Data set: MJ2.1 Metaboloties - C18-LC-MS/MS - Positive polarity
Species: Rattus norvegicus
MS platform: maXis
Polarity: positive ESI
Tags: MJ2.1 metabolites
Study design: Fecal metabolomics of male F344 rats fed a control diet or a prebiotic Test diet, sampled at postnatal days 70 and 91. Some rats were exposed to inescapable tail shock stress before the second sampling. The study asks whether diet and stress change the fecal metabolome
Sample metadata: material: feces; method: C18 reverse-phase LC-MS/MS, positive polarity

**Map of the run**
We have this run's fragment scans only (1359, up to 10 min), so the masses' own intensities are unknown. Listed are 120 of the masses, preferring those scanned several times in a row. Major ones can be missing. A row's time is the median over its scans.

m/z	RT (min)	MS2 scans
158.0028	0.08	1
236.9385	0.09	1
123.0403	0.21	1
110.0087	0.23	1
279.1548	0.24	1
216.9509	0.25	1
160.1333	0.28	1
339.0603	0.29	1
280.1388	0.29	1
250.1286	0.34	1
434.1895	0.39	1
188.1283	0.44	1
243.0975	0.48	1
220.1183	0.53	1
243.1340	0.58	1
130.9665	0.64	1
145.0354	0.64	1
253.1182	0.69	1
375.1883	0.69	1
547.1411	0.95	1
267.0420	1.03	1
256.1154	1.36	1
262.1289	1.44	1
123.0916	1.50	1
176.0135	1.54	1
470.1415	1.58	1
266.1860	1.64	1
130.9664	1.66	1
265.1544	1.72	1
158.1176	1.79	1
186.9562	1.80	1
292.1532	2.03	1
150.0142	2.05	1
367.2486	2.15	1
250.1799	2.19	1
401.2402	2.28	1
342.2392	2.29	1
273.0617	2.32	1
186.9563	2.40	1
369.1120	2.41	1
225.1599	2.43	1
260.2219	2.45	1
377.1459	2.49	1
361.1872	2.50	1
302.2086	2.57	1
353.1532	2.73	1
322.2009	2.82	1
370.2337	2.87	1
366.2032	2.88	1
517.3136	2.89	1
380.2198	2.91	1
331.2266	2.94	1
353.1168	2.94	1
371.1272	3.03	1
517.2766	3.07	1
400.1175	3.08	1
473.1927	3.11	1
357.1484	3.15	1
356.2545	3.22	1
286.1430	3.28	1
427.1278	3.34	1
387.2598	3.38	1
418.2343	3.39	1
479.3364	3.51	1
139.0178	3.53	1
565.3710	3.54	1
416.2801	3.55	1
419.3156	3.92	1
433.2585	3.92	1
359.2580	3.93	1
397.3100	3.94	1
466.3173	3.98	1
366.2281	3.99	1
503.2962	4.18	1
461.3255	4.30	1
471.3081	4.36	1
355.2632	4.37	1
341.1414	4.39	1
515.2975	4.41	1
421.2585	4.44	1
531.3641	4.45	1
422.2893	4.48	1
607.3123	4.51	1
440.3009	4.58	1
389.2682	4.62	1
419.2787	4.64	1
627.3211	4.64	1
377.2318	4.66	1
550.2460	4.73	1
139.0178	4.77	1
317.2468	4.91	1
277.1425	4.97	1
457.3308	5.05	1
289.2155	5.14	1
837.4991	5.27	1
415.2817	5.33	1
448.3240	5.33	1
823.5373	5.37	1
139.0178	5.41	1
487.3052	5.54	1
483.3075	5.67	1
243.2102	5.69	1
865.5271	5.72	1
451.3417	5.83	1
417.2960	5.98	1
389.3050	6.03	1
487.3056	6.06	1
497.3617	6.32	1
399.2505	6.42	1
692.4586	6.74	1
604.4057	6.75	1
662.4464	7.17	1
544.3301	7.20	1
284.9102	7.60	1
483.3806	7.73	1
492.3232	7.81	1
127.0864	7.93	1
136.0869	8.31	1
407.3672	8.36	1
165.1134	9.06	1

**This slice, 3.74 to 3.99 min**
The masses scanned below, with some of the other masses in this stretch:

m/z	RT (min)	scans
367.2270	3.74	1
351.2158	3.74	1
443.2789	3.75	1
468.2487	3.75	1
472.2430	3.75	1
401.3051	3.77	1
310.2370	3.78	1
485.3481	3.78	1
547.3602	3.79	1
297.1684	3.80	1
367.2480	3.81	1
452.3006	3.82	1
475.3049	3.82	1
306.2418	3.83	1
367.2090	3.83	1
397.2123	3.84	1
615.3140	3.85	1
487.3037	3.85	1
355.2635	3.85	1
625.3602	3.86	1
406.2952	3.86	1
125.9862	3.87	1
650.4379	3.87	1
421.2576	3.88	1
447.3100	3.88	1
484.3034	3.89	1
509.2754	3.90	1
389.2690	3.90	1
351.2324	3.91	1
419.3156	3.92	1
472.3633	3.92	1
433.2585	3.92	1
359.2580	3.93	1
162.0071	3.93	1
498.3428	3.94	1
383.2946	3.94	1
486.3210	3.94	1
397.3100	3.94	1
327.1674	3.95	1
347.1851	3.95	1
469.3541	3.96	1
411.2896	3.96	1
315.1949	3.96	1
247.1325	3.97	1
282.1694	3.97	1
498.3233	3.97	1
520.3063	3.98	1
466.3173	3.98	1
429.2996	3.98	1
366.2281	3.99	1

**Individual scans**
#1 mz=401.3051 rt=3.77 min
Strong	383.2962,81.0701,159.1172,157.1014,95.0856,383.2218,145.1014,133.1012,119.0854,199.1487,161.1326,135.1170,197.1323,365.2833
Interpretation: Composition C26H41O3+; not identified further. Confidence 1.00. Class: Steroids and steroid derivatives.
Peaks: 383.2962 C26H39O2+ loss of H2O; 365.2833 C26H37O+ loss of 2 H2O; 199.1487 C15H19+; 197.1323 C15H17+; 161.1326 C12H17+; 159.1172 C12H15+; 157.1014 C12H13+; 145.1014 C11H13+; 135.1170 C10H15+; 133.1012 C10H13+; 119.0854 C9H11+; 95.0856 C7H11+; 81.0701 C6H9+

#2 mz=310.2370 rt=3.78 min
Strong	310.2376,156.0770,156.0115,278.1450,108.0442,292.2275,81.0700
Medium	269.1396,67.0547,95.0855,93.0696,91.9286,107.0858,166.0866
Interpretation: Tentative composition C18H32NO3+. This scan alone may not settle the call.

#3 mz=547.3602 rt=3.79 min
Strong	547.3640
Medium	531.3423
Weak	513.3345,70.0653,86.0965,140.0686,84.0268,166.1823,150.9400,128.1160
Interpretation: Low-mass fragments fit 86.0965 C5H12N+, 70.0653 C4H8N+. Commonly read as 86.0965 (leucine or isoleucine immonium), 70.0653 (proline immonium), though other structures fit. No confident formula. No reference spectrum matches.

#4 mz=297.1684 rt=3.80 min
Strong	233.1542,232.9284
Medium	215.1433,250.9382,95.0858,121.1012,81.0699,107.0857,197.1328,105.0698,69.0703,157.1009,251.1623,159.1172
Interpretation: Tentative composition C16H25O5+. Confidence 0.59.
Peaks: 233.1542 C15H21O2+ loss of CH2O2 + H2O; 215.1433 C15H19O+; 197.1328 C15H17+; 159.1172 C12H15+; 157.1009 C12H13+; 121.1012 C9H13+; 107.0857 C8H11+; 105.0698 C8H9+; 95.0858 C7H11+; 81.0699 C6H9+; 69.0703 C5H9+

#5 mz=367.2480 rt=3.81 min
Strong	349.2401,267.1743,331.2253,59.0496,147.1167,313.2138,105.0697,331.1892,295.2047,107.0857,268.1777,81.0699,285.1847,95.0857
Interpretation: Composition C21H35O5+; not identified further. Confidence 1.00.
Peaks: 295.2047 C21H27O+; 285.1847 C19H25O2+; 267.1743 C19H23O+; 147.1167 C11H15+; 107.0857 C8H11+; 105.0697 C8H9+; 95.0857 C7H11+; 81.0699 C6H9+; 59.0496 C3H7O+

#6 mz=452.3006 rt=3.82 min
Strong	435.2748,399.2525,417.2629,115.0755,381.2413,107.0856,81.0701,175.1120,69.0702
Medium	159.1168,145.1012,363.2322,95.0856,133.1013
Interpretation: Tentative composition C25H42NO6+. Confidence 0.70.
Peaks: 435.2748 C25H39O6+ loss of NH3; 417.2629 C25H37O5+ loss of H2O + NH3; 399.2525 C25H35O4+ loss of 2 H2O + NH3; 381.2413 C25H33O3+; 363.2322 C25H31O2+; 175.1120 C12H15O+; 159.1168 C12H15+; 145.1012 C11H13+; 133.1013 C10H13+; 115.0755 C6H11O2+; 107.0856 C8H11+; 95.0856 C7H11+; 81.0701 C6H9+; 69.0702 C5H9+

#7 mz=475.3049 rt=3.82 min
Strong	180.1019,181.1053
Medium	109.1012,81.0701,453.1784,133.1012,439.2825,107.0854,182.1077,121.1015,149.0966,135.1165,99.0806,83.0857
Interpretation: Composition C28H43O6+; not identified further. This scan alone may not settle the call.

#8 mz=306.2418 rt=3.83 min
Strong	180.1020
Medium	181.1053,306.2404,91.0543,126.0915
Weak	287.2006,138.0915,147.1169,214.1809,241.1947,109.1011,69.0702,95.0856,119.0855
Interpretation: Ion C19H32NO2+, likely [M]+ of C19H32NO2; structure open. This scan alone may not settle the call. Confidence 0.73.
Peaks: 306.2404 C19H32NO2+ (precursor); 180.1020 C10H14NO2+; 147.1169 C11H15+; 138.0915 C8H12NO+; 126.0915 C7H12NO+; 91.0543 C7H7+
Ranked candidates for C19H32NO2 [M]+: C[N+](C)(CCCCCCCCCC(=O)O)Cc1ccccc1 (in silico): 15%; none of these: 85%

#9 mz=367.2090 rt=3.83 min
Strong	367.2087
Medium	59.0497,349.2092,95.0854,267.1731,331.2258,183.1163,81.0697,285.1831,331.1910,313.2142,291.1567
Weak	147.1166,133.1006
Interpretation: Tentative composition C18H32NaO6+. Confidence 0.77.
Peaks: 367.2087 C18H32NaO6+ (precursor); 291.1567 C15H24NaO4+ loss of C3H8O2; 183.1163 C14H15+; 147.1166 C11H15+; 133.1006 C10H13+; 95.0854 C7H11+; 81.0697 C6H9+; 59.0497 C3H7O+

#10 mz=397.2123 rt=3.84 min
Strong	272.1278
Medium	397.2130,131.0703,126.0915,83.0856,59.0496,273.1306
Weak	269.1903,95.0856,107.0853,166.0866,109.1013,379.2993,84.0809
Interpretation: Tentative formulas, best first: C23H29N2O4+ 0.69. If right, neutral C23H28N2O4, [M+H]+. Under C23H29N2O4+: assigned ions: 272.1278 C16H18NO3+, 269.1903 C19H25O+, 131.0703 C6H11O3+, 126.0915 C7H12NO+, 83.0856 C6H11+, 59.0496 C3H7O+. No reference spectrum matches.

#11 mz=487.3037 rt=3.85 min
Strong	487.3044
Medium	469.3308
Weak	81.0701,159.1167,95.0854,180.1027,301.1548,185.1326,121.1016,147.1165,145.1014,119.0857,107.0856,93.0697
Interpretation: Tentative composition C27H44NaO6+. This scan alone may not settle the call. Confidence 0.79.
Peaks: 487.3044 C27H44NaO6+ (precursor); 185.1326 C14H17+; 159.1167 C12H15+; 147.1165 C11H15+; 145.1014 C11H13+; 121.1016 C9H13+; 119.0857 C9H11+; 107.0856 C8H11+; 95.0854 C7H11+; 93.0697 C7H9+; 81.0701 C6H9+

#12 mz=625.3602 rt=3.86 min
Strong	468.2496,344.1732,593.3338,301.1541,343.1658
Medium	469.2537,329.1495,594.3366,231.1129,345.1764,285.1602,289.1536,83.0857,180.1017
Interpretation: Ion C34H49N4O7+, likely [M+H]+ of C34H48N4O7; structure open. Confidence 0.98.
Peaks: 593.3338 C33H45N4O6+ loss of CH4O; 468.2496 C26H34N3O5+; 344.1732 C19H24N2O4+•; 343.1658 C19H23N2O4+; 329.1495 C18H21N2O4+; 301.1541 C17H21N2O3+; 289.1536 C16H21N2O3+; 285.1602 C17H21N2O2+; 231.1129 C13H15N2O2+; 180.1017 C10H14NO2+; 83.0857 C6H11+

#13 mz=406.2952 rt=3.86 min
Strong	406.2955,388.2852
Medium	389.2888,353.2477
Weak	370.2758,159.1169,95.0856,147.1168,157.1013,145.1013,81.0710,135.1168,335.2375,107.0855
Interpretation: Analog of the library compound (COC(=O)CCC(C)C1CCC2C3CC(=O)C4CC(O)CCC4(C)C3CCC12C); mass difference +0.9952, +N -CH. (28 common, 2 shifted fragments) So [M+H]+ of C24H39NO4. Treat the relationship as a lead only.
Peaks: 406.2955 C24H40NO4+ (precursor); 388.2852 C24H38NO3+ loss of H2O; 370.2758 C24H36NO2+ loss of 2 H2O; 159.1169 C12H15+; 157.1013 C12H13+; 147.1168 C11H15+; 145.1013 C11H13+; 135.1168 C10H15+; 107.0855 C8H11+; 95.0856 C7H11+

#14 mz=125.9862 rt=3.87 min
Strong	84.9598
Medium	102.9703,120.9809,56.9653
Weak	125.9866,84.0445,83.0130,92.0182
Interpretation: Likely calcium adduct ion: CaC3H4NO2+. Confidence 0.65.

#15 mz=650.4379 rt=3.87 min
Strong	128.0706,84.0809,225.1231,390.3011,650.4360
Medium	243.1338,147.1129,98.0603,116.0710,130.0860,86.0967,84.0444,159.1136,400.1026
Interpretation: Tentative composition C35H60N3O8+. Confidence 0.53.
Peaks: 650.4360 C35H60N3O8+ (precursor); 390.3011 C24H40NO3+; 243.1338 C11H19N2O4+; 225.1231 C11H17N2O3+; 159.1136 C7H15N2O2+; 147.1129 C6H15N2O2+; 130.0860 C6H12NO2+; 128.0706 C6H10NO2+; 116.0710 C5H10NO2+; 98.0603 C5H8NO+; 86.0967 C5H12N+; 84.0809 C5H10N+; 84.0444 C4H6NO+

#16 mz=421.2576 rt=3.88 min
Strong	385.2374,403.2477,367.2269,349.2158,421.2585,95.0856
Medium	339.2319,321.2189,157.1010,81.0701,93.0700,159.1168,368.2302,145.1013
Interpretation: Composition C24H37O6+; not identified further. Confidence 1.00.
Peaks: 421.2585 C24H37O6+ (precursor); 403.2477 C24H35O5+ loss of H2O; 385.2374 C24H33O4+ loss of 2 H2O; 367.2269 C24H31O3+ loss of 3 H2O; 349.2158 C24H29O2+; 339.2319 C23H31O2+; 159.1168 C12H15+; 157.1010 C12H13+; 145.1013 C11H13+; 95.0856 C7H11+; 93.0700 C7H9+; 81.0701 C6H9+

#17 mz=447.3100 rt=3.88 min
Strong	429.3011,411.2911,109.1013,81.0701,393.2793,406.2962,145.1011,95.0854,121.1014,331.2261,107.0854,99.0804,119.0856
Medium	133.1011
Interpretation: Composition C27H43O5+; not identified further. Confidence 1.00.
Peaks: 429.3011 C27H41O4+ loss of H2O; 411.2911 C27H39O3+ loss of 2 H2O; 393.2793 C27H37O2+ loss of 3 H2O; 331.2261 C21H31O3+; 145.1011 C11H13+; 133.1011 C10H13+; 121.1014 C9H13+; 119.0856 C9H11+; 109.1013 C8H13+; 107.0854 C8H11+; 99.0804 C6H11O+; 95.0854 C7H11+; 81.0701 C6H9+

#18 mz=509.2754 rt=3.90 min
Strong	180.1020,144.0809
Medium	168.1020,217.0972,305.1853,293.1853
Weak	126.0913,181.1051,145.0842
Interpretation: Low-mass fragments fit 144.0809 C10H10N+. Tentative formulas, best first: C28H37N4O5+ 0.17. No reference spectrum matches.

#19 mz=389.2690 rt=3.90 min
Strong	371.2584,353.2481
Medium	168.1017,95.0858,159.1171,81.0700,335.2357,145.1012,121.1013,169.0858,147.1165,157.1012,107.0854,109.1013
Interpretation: Ion C24H37O4+, likely [M+H-2H2O]+ of C24H40O6; structure open. Confidence 0.81.
Peaks: 371.2584 C24H35O3+ loss of H2O; 353.2481 C24H33O2+ loss of 2 H2O; 335.2357 C24H31O+ loss of 3 H2O; 169.0858 C9H13O3+; 159.1171 C12H15+; 157.1012 C12H13+; 147.1165 C11H15+; 145.1012 C11H13+; 121.1013 C9H13+; 109.1013 C8H13+; 107.0854 C8H11+; 95.0858 C7H11+; 81.0700 C6H9+
Ranked candidates: 3beta,7alpha,12alpha-Trihydroxychol-5-en-24-oic Acid, CC(CCC(=O)O)C1CCC2C3C(O)C=C4CC(O)CCC4(C)C3CC(O)C12C as [M+H-H2O]+: 11%; CC(CCC(=O)O)C1CCC2C3C(O)C(O)C4CC(O)CCC4(C)C3CC(O)C12C as [M+H-2H2O]+: 5%; CC(CCC(=O)O)C1CCC2C3C(=O)C(O)C4CC(O)CCC4(C)C3CCC12C as [M+H-H2O]+: 4%; none of these: 80%

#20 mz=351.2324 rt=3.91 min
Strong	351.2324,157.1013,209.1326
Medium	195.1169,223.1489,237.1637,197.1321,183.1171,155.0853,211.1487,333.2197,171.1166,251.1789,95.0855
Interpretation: Composition C24H31O2+; not identified further. Confidence 0.96.
Peaks: 351.2324 C24H31O2+ (precursor); 251.1789 C19H23+; 237.1637 C18H21+; 223.1489 C17H19+; 211.1487 C16H19+; 209.1326 C16H17+; 197.1321 C15H17+; 195.1169 C15H15+; 183.1171 C14H15+; 171.1166 C13H15+; 157.1013 C12H13+; 155.0853 C12H11+; 95.0855 C7H11+

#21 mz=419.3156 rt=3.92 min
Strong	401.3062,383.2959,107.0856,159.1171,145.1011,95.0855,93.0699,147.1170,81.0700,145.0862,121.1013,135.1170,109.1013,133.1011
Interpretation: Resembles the [M+H-H2O]+ spectrum of cholic acid (CC(CCC(=O)O)C1CCC2C3C(O)CC4CC(O)CCC4(C)C3CC(O)C12C, m/z 391.2843); the precursor differs by +C2H4. 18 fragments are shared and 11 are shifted. That gives C26H43O4+. The link is tentative.
Peaks: 401.3062 C26H41O3+ loss of H2O; 383.2959 C26H39O2+ loss of 2 H2O; 159.1171 C12H15+; 147.1170 C11H15+; 145.1011 C11H13+; 135.1170 C10H15+; 133.1011 C10H13+; 121.1013 C9H13+; 109.1013 C8H13+; 107.0856 C8H11+; 95.0855 C7H11+; 93.0699 C7H9+; 81.0700 C6H9+

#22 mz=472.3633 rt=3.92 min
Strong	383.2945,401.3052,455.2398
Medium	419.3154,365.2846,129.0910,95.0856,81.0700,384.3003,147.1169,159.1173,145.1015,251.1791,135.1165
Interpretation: Ion C26H50NO6+, likely [M+NH4]+ of C26H46O6; structure open. Confidence 0.97.
Peaks: 419.3154 C26H43O4+ loss of 2 H2O + NH3; 401.3052 C26H41O3+; 383.2945 C26H39O2+; 251.1791 C19H23+; 159.1173 C12H15+; 147.1169 C11H15+; 145.1015 C11H13+; 135.1165 C10H15+; 129.0910 C7H13O2+; 95.0856 C7H11+; 81.0700 C6H9+

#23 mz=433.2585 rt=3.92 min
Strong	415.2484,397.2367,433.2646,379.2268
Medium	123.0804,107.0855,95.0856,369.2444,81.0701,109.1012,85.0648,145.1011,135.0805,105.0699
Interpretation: Composition C25H37O6+; not identified further. Confidence 1.00.
Peaks: 415.2484 C25H35O5+ loss of H2O; 397.2367 C25H33O4+ loss of 2 H2O; 379.2268 C25H31O3+ loss of 3 H2O; 145.1011 C11H13+; 135.0805 C9H11O+; 123.0804 C8H11O+; 109.1012 C8H13+; 107.0855 C8H11+; 105.0699 C8H9+; 95.0856 C7H11+; 85.0648 C5H9O+; 81.0701 C6H9+
Ranked candidates for C25H36O6 [M+H]+: Erinacine E, CC(C)C1=C2C3CC=C4C(O)C5(O)COC6OC(C4C6(O)C5O)C3(C)CCC2(C)CC1: 11%; none of these: 89%

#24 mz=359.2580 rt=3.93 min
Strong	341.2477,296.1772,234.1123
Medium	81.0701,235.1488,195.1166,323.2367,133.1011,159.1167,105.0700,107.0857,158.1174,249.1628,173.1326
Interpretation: Composition C23H35O3+; not identified further. Confidence 0.99.
Peaks: 341.2477 C23H33O2+ loss of H2O; 323.2367 C23H31O+ loss of 2 H2O; 195.1166 C15H15+; 173.1326 C13H17+; 159.1167 C12H15+; 133.1011 C10H13+; 107.0857 C8H11+; 105.0700 C8H9+; 81.0701 C6H9+
Ranked candidates for C23H34O3 [M+H]+: CC12CCC(O)CC1CCC1C2CCC2(C)C(C3=CC(=O)OC3)CCC12: 13%; CC12CCC(O)CC1CCC1C2CCC23CC4COC4C(=O)C2CCC13: 12%; C=C1CC2(CCC3(C)C(CCC4C5CCC(O)C5(C)CCC43)C2)OC1=O: 6%; CC12CCCCC1CCC1C2CCC2(C)C(C3=CC(=O)OC3)CCC12O: 3%; none of these: 66%

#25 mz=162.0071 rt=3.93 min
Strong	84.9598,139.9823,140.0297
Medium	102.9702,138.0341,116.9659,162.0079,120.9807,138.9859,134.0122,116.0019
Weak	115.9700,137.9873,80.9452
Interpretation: Reads as inorganic or metal-containing ion. Confidence 0.80.

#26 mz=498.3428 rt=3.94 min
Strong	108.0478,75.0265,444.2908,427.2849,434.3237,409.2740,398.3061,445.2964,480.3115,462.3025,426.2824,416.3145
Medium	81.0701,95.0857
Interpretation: Tentative composition C27H48NO7+. Confidence 0.55.
Peaks: 445.2964 C27H41O5+ loss of 2 H2O + NH3; 427.2849 C27H39O4+; 416.3145 C26H42NO3+; 409.2740 C27H37O3+; 398.3061 C26H40NO2+; 95.0857 C7H11+; 81.0701 C6H9+

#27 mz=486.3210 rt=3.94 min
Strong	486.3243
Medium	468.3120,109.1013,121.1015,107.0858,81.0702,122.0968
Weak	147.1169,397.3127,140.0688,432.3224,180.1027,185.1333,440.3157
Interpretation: Composition C29H44NO5+; not identified further. Confidence 0.92.
Peaks: 486.3243 C29H44NO5+ (precursor); 468.3120 C29H42NO4+ loss of H2O; 440.3157 C28H42NO3+ loss of CH2O2; 432.3224 C27H44O4+•; 185.1333 C14H17+; 180.1027 C10H14NO2+; 147.1169 C11H15+; 122.0968 C8H12N+; 121.1015 C9H13+; 109.1013 C8H13+; 107.0858 C8H11+; 81.0702 C6H9+

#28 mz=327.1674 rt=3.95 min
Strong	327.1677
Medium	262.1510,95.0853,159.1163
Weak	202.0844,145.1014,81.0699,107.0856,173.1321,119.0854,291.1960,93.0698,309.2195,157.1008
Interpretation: Low-mass fragments fit 173.1321 C13H17+, 159.1163 C12H15+, 157.1008 C12H13+, 145.1014 C11H13+, 119.0854 C9H11+, 107.0856 C8H11+, 95.0853 C7H11+, 93.0698 C7H9+, 81.0699 C6H9+. No confident formula. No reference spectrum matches.

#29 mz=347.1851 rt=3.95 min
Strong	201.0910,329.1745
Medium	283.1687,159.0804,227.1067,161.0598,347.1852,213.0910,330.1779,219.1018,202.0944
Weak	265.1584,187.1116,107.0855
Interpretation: Composition C20H27O5+; not identified further. Confidence 1.00.
Peaks: 347.1852 C20H27O5+ (precursor); 329.1745 C20H25O4+ loss of H2O; 283.1687 C19H23O2+ loss of CH2O2 + H2O; 227.1067 C15H15O2+; 219.1018 C13H15O3+; 213.0910 C14H13O2+; 201.0910 C13H13O2+; 161.0598 C10H9O2+; 159.0804 C11H11O+

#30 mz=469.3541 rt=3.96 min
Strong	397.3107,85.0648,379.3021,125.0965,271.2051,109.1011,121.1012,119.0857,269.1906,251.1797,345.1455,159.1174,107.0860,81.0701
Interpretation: Low-mass fragments fit 159.1174 C12H15+, 125.0965 C8H13O+, 121.1012 C9H13+, 119.0857 C9H11+, 109.1011 C8H13+, 107.0860 C8H11+, 85.0648 C5H9O+, 81.0701 C6H9+. No confident formula. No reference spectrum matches.

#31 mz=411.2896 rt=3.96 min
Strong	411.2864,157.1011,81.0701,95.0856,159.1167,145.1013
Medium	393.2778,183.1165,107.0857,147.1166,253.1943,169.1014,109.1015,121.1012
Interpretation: Low-mass fragments fit 169.1014 C13H13+, 159.1167 C12H15+, 157.1011 C12H13+, 147.1166 C11H15+, 145.1013 C11H13+, 121.1012 C9H13+, 109.1015 C8H13+, 107.0857 C8H11+, 95.0856 C7H11+, 81.0701 C6H9+. No confident formula. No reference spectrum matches.

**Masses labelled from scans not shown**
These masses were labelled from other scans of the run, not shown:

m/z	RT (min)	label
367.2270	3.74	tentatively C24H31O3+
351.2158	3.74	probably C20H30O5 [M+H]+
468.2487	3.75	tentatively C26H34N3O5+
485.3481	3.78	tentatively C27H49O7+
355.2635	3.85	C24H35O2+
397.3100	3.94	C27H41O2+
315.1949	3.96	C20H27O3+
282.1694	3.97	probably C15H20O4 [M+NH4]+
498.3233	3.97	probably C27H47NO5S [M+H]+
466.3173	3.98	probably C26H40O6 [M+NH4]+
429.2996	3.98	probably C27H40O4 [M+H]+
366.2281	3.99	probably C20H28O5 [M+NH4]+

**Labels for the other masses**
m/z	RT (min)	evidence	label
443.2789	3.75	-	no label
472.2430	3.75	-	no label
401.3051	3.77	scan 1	C26H41O3+
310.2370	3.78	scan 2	tentatively C18H32NO3+
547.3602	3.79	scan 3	no label
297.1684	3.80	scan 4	tentatively C16H25O5+
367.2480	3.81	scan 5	C21H35O5+
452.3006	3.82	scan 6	tentatively C25H42NO6+
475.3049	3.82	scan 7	probably C28H43O6+
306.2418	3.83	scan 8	probably C19H32NO2 [M]+
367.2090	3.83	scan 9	tentatively C18H32NaO6+
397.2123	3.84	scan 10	no label
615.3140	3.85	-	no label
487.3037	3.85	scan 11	tentatively C27H44NaO6+
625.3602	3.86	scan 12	probably C34H48N4O7 [M+H]+
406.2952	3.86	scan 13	probably C24H39NO4 [M+H]+
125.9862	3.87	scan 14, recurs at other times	probably a calcium adduct ion (perhaps background, or a peak's tail)
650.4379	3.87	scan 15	tentatively C35H60N3O8+
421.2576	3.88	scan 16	C24H37O6+
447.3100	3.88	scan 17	C27H43O5+
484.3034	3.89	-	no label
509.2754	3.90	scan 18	no label
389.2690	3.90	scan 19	probably C24H40O6 [M+H-2H2O]+
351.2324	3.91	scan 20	C24H31O2+
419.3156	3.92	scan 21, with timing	probably [M+H-2H2O]+ of the molecule that gives 472.3633 (C26H46O6)
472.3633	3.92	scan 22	probably C26H46O6 [M+NH4]+
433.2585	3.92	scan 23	C25H37O6+
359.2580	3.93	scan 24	C23H35O3+
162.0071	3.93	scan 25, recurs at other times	probably an inorganic or metal-containing ion (perhaps background, or a peak's tail)
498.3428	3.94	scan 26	tentatively C27H48NO7+
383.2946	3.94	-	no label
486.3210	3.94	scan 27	C29H44NO5+
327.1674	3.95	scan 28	no label
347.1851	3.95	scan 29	C20H27O5+
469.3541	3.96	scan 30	no label
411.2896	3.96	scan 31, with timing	probably [M+H-H2O]+ of the molecule that gives 429.2996 (C27H40O4)
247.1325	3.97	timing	probably [M+H-H2O]+ of the molecule that gives 282.1694 (C15H20O4)
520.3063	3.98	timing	probably [M+Na]+ of the molecule that gives 498.3233 (C27H47NO5S)

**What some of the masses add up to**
- At 3.92 min, 2 masses probably come from one molecule, C26H46O6: 472.3633 [M+NH4]+ and 419.3156 [M+H-2H2O]+.
- At 3.97 min, 2 masses probably come from one molecule, C15H20O4: 282.1694 [M+NH4]+ and 247.1325 [M+H-H2O]+.
- At 3.97 min, 2 masses probably come from one molecule, C27H47NO5S: 498.3233 [M+H]+ and 520.3063 [M+Na]+.
- At 3.98 min, 2 masses probably come from one molecule, C27H40O4: 429.2996 [M+H]+ and 411.2896 [M+H-H2O]+.